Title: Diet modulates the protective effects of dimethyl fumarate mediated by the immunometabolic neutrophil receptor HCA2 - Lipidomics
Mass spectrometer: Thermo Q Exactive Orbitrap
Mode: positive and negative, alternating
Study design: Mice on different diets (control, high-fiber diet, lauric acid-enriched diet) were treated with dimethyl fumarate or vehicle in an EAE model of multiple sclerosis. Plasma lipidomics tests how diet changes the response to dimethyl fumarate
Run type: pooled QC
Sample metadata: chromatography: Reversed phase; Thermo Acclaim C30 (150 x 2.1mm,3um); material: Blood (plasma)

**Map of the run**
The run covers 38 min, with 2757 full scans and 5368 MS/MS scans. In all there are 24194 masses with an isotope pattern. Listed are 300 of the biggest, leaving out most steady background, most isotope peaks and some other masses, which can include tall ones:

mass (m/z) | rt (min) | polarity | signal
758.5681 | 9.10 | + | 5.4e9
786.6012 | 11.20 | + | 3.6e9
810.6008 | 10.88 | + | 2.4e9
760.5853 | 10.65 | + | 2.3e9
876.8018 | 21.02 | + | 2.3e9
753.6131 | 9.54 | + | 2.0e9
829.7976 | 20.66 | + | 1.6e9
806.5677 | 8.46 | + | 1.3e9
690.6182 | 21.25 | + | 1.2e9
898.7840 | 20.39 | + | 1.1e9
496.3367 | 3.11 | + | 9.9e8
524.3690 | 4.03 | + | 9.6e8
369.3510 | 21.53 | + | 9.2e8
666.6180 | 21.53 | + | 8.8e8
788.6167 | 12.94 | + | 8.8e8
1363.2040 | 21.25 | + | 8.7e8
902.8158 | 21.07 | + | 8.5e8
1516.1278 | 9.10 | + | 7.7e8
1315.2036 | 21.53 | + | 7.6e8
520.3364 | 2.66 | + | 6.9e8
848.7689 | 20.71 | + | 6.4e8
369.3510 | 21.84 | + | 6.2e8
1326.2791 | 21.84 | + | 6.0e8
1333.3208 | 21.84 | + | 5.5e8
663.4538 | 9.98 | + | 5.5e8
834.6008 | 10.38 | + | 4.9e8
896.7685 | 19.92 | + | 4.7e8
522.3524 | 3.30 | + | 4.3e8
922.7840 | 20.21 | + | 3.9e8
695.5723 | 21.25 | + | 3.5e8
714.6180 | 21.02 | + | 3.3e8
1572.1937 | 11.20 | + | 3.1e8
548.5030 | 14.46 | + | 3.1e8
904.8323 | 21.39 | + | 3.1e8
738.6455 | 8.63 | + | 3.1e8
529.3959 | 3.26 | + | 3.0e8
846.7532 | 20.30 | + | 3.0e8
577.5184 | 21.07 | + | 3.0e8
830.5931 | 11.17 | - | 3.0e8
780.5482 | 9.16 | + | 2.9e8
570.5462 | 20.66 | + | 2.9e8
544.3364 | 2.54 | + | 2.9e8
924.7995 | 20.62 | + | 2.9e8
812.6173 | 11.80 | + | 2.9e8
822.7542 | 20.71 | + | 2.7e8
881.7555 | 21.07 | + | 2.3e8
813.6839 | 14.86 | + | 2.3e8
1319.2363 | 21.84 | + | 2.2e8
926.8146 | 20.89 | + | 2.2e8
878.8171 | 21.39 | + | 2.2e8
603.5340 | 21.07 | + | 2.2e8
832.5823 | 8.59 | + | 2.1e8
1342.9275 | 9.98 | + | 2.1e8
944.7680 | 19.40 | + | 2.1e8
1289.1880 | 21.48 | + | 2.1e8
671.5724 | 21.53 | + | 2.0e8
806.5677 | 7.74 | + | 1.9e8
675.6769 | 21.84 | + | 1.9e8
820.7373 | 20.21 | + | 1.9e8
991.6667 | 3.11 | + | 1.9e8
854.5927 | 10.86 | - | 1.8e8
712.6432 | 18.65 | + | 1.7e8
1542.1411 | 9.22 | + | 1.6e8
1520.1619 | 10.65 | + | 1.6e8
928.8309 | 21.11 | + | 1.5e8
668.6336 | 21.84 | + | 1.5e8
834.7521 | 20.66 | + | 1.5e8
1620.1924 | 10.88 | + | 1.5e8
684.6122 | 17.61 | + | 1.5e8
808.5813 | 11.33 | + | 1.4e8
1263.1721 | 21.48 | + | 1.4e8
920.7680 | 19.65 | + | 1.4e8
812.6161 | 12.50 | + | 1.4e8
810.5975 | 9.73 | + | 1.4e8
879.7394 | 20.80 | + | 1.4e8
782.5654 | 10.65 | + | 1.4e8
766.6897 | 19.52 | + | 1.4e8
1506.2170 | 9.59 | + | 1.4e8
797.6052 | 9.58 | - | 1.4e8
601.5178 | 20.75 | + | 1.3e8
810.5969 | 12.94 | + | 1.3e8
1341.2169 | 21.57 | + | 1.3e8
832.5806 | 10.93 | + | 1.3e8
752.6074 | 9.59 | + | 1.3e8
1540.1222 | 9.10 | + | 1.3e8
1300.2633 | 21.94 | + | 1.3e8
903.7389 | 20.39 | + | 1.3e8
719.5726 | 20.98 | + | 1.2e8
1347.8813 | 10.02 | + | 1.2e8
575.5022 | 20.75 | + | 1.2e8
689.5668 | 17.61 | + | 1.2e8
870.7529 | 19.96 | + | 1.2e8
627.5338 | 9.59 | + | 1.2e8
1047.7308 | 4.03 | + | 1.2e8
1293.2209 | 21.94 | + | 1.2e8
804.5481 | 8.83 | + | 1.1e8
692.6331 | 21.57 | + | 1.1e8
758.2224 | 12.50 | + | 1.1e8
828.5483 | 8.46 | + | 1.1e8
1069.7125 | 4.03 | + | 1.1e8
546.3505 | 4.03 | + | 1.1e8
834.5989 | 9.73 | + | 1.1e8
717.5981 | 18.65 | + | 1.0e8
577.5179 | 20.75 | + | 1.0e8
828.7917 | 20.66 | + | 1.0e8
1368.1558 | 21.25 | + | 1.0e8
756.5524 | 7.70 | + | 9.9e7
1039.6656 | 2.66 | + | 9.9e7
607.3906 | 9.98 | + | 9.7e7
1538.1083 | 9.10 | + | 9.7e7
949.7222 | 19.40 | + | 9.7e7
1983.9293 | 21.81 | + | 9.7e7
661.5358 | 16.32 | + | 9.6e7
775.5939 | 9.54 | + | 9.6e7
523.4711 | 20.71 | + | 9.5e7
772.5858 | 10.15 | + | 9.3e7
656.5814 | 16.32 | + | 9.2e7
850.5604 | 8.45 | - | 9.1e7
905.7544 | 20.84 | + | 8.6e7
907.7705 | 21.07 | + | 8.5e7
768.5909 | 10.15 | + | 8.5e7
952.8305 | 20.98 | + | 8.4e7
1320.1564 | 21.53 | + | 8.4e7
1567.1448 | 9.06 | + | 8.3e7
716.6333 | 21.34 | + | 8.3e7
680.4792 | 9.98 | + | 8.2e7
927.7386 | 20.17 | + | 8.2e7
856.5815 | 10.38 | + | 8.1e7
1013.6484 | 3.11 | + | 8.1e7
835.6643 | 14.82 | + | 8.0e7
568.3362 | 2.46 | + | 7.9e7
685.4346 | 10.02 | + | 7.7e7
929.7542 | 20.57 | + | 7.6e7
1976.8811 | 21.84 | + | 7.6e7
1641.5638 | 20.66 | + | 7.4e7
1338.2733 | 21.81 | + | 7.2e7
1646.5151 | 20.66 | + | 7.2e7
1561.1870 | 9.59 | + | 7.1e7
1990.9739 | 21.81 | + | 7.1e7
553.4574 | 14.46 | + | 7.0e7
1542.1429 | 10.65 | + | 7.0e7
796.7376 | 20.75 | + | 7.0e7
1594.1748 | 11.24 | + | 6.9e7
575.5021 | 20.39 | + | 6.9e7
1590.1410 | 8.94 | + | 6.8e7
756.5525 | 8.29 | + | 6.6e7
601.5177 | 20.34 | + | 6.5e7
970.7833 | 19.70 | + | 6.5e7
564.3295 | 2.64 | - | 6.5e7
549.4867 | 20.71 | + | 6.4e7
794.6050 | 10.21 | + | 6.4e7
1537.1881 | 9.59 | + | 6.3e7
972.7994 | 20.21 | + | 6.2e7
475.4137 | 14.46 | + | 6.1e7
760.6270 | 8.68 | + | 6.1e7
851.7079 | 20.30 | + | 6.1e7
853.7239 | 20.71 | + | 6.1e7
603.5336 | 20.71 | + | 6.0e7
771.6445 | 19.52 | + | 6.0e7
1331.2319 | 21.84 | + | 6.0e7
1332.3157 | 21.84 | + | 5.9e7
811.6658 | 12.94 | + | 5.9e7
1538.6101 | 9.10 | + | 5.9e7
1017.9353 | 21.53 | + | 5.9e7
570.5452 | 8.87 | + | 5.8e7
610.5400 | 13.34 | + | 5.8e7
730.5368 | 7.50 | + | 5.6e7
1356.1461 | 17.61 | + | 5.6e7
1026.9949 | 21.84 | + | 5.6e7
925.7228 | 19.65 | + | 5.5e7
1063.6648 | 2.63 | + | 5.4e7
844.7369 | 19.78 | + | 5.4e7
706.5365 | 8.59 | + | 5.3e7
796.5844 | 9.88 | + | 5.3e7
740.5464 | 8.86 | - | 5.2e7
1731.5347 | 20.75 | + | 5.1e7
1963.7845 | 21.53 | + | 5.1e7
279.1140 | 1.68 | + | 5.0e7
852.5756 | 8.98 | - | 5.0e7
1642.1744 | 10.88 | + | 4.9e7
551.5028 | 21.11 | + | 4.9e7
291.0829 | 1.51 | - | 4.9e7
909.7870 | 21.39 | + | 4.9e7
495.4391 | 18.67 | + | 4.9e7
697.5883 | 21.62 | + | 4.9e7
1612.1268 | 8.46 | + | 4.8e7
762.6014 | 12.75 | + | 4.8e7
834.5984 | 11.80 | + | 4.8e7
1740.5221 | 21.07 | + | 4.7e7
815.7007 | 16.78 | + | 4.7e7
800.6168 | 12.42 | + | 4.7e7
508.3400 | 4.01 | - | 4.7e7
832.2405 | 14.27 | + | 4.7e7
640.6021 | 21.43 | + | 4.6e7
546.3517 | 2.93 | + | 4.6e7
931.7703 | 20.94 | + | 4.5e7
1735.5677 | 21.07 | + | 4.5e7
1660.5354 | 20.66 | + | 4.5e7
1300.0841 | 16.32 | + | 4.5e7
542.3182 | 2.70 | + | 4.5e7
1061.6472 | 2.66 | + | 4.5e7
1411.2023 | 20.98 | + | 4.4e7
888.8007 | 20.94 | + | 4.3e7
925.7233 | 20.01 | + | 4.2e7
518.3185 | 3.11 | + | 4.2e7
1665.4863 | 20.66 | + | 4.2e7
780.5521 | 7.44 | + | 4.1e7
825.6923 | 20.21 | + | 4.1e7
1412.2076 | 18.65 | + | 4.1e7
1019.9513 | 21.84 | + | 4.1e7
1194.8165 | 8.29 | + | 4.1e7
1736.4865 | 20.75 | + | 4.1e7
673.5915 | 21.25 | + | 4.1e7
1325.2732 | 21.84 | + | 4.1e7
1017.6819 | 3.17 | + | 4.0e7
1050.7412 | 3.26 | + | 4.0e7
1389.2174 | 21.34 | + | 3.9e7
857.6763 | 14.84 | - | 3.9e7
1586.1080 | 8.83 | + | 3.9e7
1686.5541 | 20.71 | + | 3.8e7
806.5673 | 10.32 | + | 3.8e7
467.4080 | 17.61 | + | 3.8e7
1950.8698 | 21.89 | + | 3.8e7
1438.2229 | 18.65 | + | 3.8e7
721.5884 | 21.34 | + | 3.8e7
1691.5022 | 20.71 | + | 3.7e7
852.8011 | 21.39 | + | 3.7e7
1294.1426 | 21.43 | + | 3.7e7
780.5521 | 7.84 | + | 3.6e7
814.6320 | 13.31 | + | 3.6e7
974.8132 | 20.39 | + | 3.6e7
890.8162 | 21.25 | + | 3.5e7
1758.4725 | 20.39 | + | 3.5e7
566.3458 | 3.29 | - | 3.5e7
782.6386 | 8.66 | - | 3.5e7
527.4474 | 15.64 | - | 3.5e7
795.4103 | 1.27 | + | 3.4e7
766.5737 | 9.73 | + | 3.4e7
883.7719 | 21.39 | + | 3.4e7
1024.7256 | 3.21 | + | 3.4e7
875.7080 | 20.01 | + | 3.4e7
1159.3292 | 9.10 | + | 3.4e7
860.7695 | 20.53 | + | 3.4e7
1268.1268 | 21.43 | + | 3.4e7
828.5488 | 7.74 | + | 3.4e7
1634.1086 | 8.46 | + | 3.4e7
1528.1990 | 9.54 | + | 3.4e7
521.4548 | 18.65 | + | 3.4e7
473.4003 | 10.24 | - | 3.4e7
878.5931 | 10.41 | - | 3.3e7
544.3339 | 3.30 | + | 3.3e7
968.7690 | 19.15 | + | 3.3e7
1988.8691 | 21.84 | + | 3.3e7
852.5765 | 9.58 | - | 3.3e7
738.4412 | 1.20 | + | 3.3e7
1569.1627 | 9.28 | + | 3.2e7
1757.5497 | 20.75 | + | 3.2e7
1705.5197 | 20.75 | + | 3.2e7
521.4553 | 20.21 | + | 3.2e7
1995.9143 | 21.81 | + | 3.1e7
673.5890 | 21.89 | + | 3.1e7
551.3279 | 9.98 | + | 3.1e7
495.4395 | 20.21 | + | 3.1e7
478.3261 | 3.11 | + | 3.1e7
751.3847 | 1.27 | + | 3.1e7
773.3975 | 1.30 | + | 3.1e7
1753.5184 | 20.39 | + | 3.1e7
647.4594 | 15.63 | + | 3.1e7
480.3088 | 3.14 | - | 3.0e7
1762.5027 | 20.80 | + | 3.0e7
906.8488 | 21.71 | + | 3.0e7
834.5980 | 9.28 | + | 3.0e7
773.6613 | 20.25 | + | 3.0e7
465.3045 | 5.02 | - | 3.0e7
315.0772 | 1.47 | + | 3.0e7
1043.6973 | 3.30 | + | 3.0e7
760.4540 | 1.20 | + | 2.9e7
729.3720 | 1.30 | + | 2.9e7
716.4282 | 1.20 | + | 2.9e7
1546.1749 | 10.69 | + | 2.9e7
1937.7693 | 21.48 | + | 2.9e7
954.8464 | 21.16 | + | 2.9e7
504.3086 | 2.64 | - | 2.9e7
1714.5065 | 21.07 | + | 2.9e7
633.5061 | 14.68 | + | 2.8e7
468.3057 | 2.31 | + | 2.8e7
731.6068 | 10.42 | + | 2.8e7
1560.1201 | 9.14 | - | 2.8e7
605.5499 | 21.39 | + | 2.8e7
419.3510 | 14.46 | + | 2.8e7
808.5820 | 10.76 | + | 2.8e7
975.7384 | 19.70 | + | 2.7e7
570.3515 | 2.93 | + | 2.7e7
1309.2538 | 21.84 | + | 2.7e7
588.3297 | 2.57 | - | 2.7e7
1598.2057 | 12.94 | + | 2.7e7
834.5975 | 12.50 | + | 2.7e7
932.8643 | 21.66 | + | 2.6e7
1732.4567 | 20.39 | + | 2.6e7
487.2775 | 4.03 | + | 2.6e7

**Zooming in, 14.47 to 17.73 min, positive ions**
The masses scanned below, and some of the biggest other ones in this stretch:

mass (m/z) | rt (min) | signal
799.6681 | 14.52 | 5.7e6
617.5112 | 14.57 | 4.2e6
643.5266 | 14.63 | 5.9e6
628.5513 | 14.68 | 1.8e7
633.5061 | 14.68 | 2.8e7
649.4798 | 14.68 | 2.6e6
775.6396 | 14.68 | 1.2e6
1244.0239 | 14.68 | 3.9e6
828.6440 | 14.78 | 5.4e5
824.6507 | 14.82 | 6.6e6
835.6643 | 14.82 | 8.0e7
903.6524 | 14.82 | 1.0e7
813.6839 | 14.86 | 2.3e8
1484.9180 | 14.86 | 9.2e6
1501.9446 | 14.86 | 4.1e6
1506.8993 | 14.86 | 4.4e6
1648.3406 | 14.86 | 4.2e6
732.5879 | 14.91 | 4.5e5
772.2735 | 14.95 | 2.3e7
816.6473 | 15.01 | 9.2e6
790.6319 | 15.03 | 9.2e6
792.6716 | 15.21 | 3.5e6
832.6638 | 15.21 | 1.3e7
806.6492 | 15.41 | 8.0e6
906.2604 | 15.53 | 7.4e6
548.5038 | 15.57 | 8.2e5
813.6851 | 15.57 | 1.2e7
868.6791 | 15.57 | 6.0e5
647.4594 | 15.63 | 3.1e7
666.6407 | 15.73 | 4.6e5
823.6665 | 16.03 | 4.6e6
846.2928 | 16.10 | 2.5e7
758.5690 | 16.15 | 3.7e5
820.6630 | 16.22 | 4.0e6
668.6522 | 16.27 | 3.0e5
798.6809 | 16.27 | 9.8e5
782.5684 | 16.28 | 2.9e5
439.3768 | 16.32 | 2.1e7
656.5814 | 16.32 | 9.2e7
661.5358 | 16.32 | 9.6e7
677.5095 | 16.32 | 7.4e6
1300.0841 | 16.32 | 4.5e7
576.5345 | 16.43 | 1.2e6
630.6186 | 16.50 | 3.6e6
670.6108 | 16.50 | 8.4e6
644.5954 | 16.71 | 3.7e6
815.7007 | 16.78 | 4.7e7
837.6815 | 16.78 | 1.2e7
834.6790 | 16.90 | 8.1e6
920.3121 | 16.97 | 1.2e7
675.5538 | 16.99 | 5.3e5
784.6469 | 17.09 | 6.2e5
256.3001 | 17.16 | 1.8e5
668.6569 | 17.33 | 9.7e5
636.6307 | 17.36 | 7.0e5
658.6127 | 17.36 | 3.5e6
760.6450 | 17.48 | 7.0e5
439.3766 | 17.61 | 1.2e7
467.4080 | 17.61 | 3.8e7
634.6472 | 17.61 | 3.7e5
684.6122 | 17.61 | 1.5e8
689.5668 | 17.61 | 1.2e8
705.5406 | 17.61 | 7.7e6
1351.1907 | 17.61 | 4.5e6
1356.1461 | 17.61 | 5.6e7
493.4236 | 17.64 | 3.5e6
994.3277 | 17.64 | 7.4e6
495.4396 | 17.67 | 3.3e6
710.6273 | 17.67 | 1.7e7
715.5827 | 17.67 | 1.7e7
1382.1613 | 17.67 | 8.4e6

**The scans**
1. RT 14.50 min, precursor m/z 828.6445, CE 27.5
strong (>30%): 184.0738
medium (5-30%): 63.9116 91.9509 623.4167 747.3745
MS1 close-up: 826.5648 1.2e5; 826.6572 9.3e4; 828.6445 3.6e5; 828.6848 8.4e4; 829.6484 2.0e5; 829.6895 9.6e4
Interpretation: Best ion formula, uncertain: C47H91NO8P+.
Assigned peaks:
- 184.0738: C5H15NO4P+

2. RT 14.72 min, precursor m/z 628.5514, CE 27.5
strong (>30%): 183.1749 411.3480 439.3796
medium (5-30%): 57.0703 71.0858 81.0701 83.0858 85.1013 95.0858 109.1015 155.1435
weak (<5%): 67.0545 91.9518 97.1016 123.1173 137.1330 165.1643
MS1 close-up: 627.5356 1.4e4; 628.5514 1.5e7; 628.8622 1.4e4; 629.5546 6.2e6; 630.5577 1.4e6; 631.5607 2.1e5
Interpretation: Level 3: TG 34:0 | C37H70O6 | [M+NH4]+. Only the total of carbons and double bonds is known.
Assigned peaks:
- 57.0703: C4H9+
- 67.0545: C5H7+
- 71.0858: C5H11+
- 81.0701: C6H9+
- 83.0858: C6H11+
- 85.1013: C6H13+
- 95.0858: C7H11+
- 109.1015: C8H13+
- 155.1435: C10H19O+
- 183.1749: C12H23O+
- 411.3480: C25H47O4+
- 439.3796: C27H51O4+

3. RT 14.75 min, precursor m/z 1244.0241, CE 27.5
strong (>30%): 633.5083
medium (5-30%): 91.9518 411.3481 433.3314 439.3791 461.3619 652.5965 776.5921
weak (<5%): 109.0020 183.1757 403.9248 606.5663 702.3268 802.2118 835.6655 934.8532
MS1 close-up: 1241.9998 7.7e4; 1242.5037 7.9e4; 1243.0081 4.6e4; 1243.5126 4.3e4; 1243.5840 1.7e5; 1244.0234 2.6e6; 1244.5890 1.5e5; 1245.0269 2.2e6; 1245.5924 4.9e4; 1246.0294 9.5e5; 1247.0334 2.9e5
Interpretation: Comes out with scan 2, and together they fit one molecule, C37H70O6, as [M+NH4]+ there and [2M+Na]+ here. That would make the ion C74H140NaO12+.

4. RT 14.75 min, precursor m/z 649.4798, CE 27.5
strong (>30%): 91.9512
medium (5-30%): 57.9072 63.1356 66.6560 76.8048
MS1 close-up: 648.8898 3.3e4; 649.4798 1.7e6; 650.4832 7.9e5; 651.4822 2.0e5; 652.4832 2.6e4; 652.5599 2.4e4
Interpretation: Elutes with scan 2, and the two masses fit one molecule, C37H70O6, as [M+NH4]+ there and [M+K]+ here. That would make the ion C37H70KO6+.

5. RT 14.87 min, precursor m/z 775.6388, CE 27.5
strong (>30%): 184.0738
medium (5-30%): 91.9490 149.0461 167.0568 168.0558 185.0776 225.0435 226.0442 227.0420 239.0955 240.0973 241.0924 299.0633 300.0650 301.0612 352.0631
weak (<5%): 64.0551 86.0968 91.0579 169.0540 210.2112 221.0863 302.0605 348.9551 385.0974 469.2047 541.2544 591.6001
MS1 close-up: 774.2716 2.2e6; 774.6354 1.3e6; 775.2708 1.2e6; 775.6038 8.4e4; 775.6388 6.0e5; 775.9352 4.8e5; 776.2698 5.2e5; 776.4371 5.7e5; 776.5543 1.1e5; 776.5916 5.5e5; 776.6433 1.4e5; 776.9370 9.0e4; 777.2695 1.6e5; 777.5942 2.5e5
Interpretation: The ion is C44H89NO7P+. The selected precursor is its M+1 isotope peak. The spectrum may be mixed.

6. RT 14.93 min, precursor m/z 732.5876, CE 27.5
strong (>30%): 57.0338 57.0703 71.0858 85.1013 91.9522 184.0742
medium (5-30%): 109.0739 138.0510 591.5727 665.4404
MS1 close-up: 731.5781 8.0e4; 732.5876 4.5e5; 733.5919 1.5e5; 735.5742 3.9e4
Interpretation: Best ion formula, uncertain: C41H83NO7P+. Likely class: Glycerophospholipids.
Assigned peaks:
- 57.0338: C3H5O+
- 57.0703: C4H9+
- 71.0858: C5H11+
- 85.1013: C6H13+
- 184.0742: C5H15NO4P+
- 591.5727: C39H75O3+

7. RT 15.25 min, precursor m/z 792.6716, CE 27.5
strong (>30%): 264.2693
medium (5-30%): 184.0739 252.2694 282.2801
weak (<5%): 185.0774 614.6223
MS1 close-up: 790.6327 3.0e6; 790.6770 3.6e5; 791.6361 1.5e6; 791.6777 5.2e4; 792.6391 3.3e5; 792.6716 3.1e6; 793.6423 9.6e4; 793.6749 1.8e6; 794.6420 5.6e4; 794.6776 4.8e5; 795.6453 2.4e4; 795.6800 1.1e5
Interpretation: Likely the lipid HexCer 42:2;O2 (C48H91NO8, [M+H-H2O]+).
Assigned peaks:
- 252.2694: C17H34N+
- 264.2693: C18H34N+
- 282.2801: C18H36NO+

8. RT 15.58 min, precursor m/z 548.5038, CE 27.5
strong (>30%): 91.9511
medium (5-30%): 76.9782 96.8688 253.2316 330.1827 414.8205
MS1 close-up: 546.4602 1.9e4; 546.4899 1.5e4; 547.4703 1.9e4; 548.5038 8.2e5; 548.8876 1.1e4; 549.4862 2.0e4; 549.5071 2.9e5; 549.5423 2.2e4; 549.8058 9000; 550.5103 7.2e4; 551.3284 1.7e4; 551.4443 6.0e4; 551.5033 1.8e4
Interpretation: Reads as inorganic or metal-containing ion.

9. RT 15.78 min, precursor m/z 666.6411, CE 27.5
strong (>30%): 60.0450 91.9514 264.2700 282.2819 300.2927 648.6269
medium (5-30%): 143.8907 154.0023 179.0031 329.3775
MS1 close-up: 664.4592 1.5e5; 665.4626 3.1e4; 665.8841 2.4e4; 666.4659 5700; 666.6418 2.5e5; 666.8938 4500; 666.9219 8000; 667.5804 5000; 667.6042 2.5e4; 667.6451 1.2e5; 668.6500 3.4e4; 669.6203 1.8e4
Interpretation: The ion is C42H84NO4+.
Assigned peaks:
- 60.0450: C2H6NO+
- 264.2700: C18H34N+
- 282.2819: C18H36NO+
- 300.2927: C18H38NO2+
- 648.6269: C42H82NO3+ (loss of H2O)

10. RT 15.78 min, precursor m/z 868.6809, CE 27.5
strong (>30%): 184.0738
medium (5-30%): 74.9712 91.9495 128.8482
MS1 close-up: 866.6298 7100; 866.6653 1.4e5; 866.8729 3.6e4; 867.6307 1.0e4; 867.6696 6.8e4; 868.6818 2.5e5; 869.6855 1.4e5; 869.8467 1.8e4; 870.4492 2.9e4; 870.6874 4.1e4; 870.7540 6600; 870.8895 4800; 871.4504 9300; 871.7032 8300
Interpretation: Ion C50H95NO8P+, likely [M+H]+ of C50H94NO8P; structure open.
Assigned peaks:
- 184.0738: C5H15NO4P+

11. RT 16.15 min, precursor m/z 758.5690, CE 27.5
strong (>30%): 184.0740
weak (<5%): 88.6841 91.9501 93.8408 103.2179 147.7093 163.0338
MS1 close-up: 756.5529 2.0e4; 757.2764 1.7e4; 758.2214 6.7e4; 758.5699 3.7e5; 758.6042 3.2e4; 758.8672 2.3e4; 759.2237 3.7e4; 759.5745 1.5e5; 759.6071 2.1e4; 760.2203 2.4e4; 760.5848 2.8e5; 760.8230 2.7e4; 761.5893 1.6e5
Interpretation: Ion C42H81NO8P+, likely [M+H]+ of C42H80NO8P; structure open. Likely class: Glycerophospholipids.
Assigned peaks:
- 184.0740: C5H15NO4P+

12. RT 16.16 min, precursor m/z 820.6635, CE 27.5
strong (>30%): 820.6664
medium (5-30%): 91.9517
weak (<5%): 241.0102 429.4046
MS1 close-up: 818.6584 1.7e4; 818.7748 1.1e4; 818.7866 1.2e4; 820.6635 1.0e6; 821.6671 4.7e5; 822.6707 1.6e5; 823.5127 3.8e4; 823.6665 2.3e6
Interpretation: The ion is C47H91NNaO8+. This ion alone may not settle the call.

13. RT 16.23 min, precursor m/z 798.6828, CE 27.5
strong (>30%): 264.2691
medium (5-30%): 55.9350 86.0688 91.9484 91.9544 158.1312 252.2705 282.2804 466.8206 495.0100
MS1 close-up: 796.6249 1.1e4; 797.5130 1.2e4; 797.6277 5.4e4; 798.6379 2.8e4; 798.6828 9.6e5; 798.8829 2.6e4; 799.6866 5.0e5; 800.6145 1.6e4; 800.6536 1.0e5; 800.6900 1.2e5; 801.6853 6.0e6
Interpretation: Fragments are those of a hexosylceramide. Mass fits HexCer 18:1;O2/23:0, C47H91NO8, as [M+H]+.
Assigned peaks:
- 252.2705: C17H34N+
- 264.2691: C18H34N+
- 282.2804: C18H36NO+

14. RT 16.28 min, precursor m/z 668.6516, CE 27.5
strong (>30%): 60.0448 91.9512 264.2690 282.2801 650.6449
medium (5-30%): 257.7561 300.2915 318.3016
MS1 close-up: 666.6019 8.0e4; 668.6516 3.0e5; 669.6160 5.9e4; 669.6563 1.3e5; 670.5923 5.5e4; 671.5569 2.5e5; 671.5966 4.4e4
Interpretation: The ion is C42H86NO4+. Likely class: Sphingolipids.
Assigned peaks:
- 60.0448: C2H6NO+
- 264.2690: C18H34N+
- 282.2801: C18H36NO+
- 300.2915: C18H38NO2+
- 318.3016: C18H40NO3+
- 650.6449: C42H84NO3+ (loss of H2O)

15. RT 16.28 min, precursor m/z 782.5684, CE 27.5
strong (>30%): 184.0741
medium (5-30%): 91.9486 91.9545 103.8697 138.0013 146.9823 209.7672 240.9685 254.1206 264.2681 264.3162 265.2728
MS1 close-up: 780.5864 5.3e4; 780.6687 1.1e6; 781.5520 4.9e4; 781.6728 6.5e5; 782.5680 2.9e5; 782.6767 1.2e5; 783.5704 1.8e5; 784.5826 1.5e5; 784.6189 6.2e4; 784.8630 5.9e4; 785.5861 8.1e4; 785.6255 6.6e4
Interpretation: Best ion formula, uncertain: C42H82NNaO8P+. This ion alone may not settle the call.
Assigned peaks:
- 146.9823: C2H5NaO4P+

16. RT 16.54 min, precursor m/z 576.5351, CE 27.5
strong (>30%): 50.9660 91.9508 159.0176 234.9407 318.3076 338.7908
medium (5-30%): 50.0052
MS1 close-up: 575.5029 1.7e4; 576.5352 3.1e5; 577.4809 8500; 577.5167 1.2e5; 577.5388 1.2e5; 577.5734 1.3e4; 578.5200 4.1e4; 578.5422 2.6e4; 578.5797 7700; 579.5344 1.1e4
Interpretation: Reads as inorganic or metal-containing ion.

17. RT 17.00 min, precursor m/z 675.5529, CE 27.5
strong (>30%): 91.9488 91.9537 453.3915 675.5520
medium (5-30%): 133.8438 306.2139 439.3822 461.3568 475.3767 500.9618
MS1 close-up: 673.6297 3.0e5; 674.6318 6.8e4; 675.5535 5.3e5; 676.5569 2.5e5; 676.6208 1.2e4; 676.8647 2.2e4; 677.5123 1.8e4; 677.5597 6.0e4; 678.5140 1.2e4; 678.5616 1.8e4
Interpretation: Best ion formula, uncertain: C40H76NaO6+.

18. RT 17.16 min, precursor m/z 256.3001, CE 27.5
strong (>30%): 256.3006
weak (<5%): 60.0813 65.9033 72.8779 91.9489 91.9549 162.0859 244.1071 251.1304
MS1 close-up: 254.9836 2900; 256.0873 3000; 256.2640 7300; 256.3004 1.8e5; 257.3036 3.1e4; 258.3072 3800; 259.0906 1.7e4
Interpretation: The ion is C17H38N+.

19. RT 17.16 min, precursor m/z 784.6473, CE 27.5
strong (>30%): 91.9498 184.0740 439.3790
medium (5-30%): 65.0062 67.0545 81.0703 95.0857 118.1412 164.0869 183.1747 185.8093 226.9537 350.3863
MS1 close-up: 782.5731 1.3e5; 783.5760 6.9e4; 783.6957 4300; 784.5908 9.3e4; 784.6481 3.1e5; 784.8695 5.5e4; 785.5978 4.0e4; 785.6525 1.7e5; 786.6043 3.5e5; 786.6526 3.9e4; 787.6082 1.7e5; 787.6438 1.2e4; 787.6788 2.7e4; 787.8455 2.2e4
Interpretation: No formula scored well. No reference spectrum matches.

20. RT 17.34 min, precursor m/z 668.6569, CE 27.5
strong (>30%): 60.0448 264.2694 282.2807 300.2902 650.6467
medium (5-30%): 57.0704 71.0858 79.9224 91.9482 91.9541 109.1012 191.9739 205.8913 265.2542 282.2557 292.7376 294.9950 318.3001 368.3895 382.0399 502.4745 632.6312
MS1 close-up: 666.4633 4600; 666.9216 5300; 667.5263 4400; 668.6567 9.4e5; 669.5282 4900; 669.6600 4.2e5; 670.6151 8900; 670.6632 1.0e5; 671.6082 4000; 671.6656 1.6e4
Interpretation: A weak lead: Cer 42:0;O3, C42H85NO4, [M+H]+.
Assigned peaks:
- 57.0704: C4H9+
- 60.0448: C2H6NO+
- 71.0858: C5H11+
- 109.1012: C8H13+
- 264.2694: C18H34N+
- 265.2542: C18H33O+
- 282.2807: C18H36NO+
- 300.2902: C18H38NO2+
- 318.3001: C18H40NO3+
- 368.3895: C24H50NO+
- 632.6312: C42H82NO2+ (loss of 2 H2O)
- 650.6467: C42H84NO3+ (loss of H2O)

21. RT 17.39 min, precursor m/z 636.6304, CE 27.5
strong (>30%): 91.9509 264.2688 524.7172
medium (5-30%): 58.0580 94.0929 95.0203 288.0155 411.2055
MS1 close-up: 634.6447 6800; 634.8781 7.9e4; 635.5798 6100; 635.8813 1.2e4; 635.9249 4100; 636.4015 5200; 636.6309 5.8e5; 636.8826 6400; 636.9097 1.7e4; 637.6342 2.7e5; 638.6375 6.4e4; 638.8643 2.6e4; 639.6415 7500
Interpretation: Best ion formula, uncertain: C41H82NO3+. This scan alone may not settle the call. Much of the strong signal is not assigned to this ion.

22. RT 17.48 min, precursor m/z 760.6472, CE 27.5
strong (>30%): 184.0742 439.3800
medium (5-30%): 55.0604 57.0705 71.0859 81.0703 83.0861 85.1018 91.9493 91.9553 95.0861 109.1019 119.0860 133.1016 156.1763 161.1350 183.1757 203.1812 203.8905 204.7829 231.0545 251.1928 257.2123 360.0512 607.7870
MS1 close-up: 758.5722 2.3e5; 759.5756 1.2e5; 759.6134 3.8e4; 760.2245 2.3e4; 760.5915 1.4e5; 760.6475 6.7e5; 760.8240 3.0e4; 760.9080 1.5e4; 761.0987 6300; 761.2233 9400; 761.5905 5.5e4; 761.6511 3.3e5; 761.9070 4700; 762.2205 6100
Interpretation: No formula scored well. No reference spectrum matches.

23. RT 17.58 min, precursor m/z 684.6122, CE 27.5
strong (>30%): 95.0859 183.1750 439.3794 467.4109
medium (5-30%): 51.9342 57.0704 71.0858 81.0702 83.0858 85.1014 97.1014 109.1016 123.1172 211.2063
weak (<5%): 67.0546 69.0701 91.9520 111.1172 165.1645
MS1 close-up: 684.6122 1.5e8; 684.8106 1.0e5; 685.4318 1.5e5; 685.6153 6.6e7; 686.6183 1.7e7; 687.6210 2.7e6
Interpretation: [M+NH4]+ of TG 38:0, C41H78O6 (rule-based lipid annotation).
Assigned peaks:
- 57.0704: C4H9+
- 71.0858: C5H11+
- 81.0702: C6H9+
- 83.0858: C6H11+
- 85.1014: C6H13+
- 95.0859: C7H11+
- 97.1014: C7H13+
- 109.1016: C8H13+
- 123.1172: C9H15+
- 183.1750: C12H23O+
- 211.2063: C14H27O+
- 439.3794: C27H51O4+
- 467.4109: C29H55O4+

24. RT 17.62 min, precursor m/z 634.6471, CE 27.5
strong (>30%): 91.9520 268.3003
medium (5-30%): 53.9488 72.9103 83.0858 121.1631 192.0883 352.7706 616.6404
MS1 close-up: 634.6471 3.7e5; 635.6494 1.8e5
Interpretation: Losses from the precursor: H2O to 616.6404. No formula scored well. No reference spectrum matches.

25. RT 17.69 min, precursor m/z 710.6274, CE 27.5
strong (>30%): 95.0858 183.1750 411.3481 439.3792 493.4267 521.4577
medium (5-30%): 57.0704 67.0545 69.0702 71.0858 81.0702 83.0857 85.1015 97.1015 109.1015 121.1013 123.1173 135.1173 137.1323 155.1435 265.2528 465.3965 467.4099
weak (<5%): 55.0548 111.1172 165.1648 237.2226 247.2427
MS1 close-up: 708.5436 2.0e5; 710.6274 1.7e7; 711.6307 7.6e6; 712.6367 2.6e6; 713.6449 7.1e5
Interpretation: [M+NH4]+ of TG 40:1, C43H80O6 (rule-based lipid annotation).
Assigned peaks:
- 57.0704: C4H9+
- 67.0545: C5H7+
- 69.0702: C5H9+
- 71.0858: C5H11+
- 81.0702: C6H9+
- 83.0857: C6H11+
- 85.1015: C6H13+
- 95.0858: C7H11+
- 97.1015: C7H13+
- 109.1015: C8H13+
- 111.1172: C8H15+
- 121.1013: C9H13+
- 123.1173: C9H15+
- 135.1173: C10H15+
- 137.1323: C10H17+
- 155.1435: C10H19O+
- 165.1648: C12H21+
- 183.1750: C12H23O+
- 237.2226: C16H29O+
- 247.2427: C18H31+
- 265.2528: C18H33O+
- 411.3481: C25H47O4+
- 439.3792: C27H51O4+
- 465.3965: C29H53O4+
- 467.4099: C29H55O4+
- 493.4267: C31H57O4+
- 521.4577: C33H61O4+

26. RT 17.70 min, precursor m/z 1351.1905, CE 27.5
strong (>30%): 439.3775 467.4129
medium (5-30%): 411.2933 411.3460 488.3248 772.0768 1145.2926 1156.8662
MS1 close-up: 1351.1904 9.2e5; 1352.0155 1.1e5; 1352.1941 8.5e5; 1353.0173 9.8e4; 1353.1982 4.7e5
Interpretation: Elutes with scan 23, and together they fit one molecule, C41H78O6, as [M+NH4]+ there and [2M+NH4]+ here. That would make the ion C82H160NO12+.
Assigned peaks:
- 411.3460: C25H47O4+
- 439.3775: C27H51O4+
- 467.4129: C29H55O4+
- 488.3248: C25H46NO8+

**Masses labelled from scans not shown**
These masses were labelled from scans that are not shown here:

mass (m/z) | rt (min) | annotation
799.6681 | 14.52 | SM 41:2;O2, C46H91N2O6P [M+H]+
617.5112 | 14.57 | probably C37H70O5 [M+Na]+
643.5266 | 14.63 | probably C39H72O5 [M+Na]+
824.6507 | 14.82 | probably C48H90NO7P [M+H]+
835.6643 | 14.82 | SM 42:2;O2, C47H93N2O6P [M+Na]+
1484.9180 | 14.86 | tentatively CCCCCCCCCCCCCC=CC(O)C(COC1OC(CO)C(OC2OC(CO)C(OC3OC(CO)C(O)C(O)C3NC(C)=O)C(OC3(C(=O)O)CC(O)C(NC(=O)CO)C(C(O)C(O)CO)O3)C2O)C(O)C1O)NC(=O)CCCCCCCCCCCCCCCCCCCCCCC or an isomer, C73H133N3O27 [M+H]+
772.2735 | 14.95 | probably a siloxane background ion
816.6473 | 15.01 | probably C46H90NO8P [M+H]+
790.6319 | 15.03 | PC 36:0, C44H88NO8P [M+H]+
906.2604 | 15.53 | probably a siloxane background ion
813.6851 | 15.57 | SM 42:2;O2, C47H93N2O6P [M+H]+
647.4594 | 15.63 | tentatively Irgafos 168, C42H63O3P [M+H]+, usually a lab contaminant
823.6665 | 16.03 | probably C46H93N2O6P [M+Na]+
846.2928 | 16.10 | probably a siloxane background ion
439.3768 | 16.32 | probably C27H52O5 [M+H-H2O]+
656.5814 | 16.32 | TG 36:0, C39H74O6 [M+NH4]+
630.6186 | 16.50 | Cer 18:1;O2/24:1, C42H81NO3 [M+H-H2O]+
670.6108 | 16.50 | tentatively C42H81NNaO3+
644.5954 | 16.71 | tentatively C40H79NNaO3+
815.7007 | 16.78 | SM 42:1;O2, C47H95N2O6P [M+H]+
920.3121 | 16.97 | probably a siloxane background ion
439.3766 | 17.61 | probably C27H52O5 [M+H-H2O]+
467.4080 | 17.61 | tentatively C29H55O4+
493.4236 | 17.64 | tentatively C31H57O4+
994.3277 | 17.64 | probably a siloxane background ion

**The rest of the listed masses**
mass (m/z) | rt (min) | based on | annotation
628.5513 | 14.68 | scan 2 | TG 34:0, C37H70O6 [M+NH4]+
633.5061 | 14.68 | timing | probably [M+Na]+ of the molecule that gives 628.5513 (TG 34:0)
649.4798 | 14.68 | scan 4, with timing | probably [M+K]+ of the molecule that gives 628.5513 (TG 34:0)
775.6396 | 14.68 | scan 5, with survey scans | probably an isotope peak of 774.6362
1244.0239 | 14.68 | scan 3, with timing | probably [2M+Na]+ of the molecule that gives 628.5513 (TG 34:0)
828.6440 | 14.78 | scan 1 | tentatively C47H91NO8P+
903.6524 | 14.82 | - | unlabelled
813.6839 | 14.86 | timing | probably [M+H]+ of the molecule that gives 835.6643 (SM 42:2;O2)
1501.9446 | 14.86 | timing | probably [M+NH4]+ of the molecule that gives 1484.9180 (C73H133N3O27)
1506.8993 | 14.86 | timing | probably [M+Na]+ of the molecule that gives 1484.9180 (C73H133N3O27)
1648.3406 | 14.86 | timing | probably [2M+Na]+ of the molecule that gives 835.6643 (SM 42:2;O2)
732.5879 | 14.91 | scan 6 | tentatively C41H83NO7P+
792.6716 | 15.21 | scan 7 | likely HexCer 42:2;O2, C48H91NO8 [M+H-H2O]+
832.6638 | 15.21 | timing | probably [M+Na]+ of the molecule that gives 792.6716 (likely HexCer 42:2;O2)
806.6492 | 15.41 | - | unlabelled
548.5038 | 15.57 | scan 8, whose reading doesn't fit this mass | unlabelled
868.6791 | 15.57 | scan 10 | probably C50H94NO8P [M+H]+
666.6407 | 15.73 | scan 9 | C42H84NO4+
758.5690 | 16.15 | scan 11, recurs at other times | probably C42H80NO8P [M+H]+ (perhaps background, or a peak's tail)
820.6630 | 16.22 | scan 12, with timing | probably [M+Na]+ of the molecule that gives 798.6809 (HexCer 18:1;O2/23:0)
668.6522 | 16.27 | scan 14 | C42H86NO4+
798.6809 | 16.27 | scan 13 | HexCer 18:1;O2/23:0, C47H91NO8 [M+H]+
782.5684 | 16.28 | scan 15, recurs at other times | tentatively C42H82NNaO8P+ (perhaps background, or a peak's tail)
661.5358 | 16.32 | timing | probably [M+Na]+ of the molecule that gives 656.5814 (TG 36:0)
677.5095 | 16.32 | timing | probably [M+K]+ of the molecule that gives 656.5814 (TG 36:0)
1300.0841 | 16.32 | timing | probably [2M+Na]+ of the molecule that gives 656.5814 (TG 36:0)
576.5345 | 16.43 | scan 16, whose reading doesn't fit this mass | unlabelled
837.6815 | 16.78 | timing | probably [M+Na]+ of the molecule that gives 815.7007 (SM 42:1;O2)
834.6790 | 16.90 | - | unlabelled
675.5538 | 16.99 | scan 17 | tentatively C40H76NaO6+
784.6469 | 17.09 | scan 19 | unlabelled
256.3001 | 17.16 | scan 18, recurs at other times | probably C17H38N+ (perhaps background, or a peak's tail)
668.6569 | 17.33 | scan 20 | tentatively Cer 42:0;O3, C42H85NO4 [M+H]+
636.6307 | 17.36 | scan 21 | tentatively C41H82NO3+ (the spectrum may be mixed)
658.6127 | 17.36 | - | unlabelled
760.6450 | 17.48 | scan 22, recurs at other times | unlabelled (perhaps background, or a peak's tail)
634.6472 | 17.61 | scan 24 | unlabelled
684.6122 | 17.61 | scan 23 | TG 38:0, C41H78O6 [M+NH4]+
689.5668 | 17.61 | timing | probably [M+Na]+ of the molecule that gives 684.6122 (TG 38:0)
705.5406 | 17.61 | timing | probably [M+K]+ of the molecule that gives 684.6122 (TG 38:0)
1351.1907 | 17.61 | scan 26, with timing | probably [2M+NH4]+ of the molecule that gives 684.6122 (TG 38:0)
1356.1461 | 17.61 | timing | probably [2M+Na]+ of the molecule that gives 684.6122 (TG 38:0)
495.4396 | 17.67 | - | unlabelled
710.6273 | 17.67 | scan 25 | TG 40:1, C43H80O6 [M+NH4]+
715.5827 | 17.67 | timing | probably [M+Na]+ of the molecule that gives 710.6273 (TG 40:1)
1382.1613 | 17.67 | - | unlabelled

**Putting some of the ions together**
- At 14.68 min, 4 masses probably come from one molecule, TG 34:0 (C37H70O6): 628.5513 [M+NH4]+, 633.5061 [M+Na]+, 649.4798 [M+K]+ and 1244.0239 [2M+Na]+.
- At 14.82 min, 3 masses probably come from one molecule, SM 42:2;O2 (C47H93N2O6P): 835.6643 [M+Na]+, 813.6839 [M+H]+ and 1648.3406 [2M+Na]+.
- At 14.86 min, 3 masses probably come from one molecule, tentatively CCCCCCCCCCCCCC=CC(O)C(COC1OC(CO)C(OC2OC(CO)C(OC3OC(CO)C(O)C(O)C3NC(C)=O)C(OC3(C(=O)O)CC(O)C(NC(=O)CO)C(C(O)C(O)CO)O3)C2O)C(O)C1O)NC(=O)CCCCCCCCCCCCCCCCCCCCCCC or an isomer (C73H133N3O27): 1484.9180 [M+H]+, 1506.8993 [M+Na]+ and 1501.9446 [M+NH4]+.
- At 15.21 min, 2 masses probably come from one molecule, likely HexCer 42:2;O2 (C48H91NO8): 792.6716 [M+H-H2O]+ and 832.6638 [M+Na]+.
- At 16.27 min, 2 masses probably come from one molecule, HexCer 18:1;O2/23:0 (C47H91NO8): 798.6809 [M+H]+ and 820.6630 [M+Na]+.
- At 16.32 min, 4 masses probably come from one molecule, TG 36:0 (C39H74O6): 656.5814 [M+NH4]+, 661.5358 [M+Na]+, 677.5095 [M+K]+ and 1300.0841 [2M+Na]+.
- At 16.78 min, 2 masses probably come from one molecule, SM 42:1;O2 (C47H95N2O6P): 815.7007 [M+H]+ and 837.6815 [M+Na]+.
- At 17.61 min, 5 masses probably come from one molecule, TG 38:0 (C41H78O6): 684.6122 [M+NH4]+, 689.5668 [M+Na]+, 705.5406 [M+K]+, 1356.1461 [2M+Na]+ and 1351.1907 [2M+NH4]+.
- At 17.67 min, 2 masses probably come from one molecule, TG 40:1 (C43H80O6): 710.6273 [M+NH4]+ and 715.5827 [M+Na]+.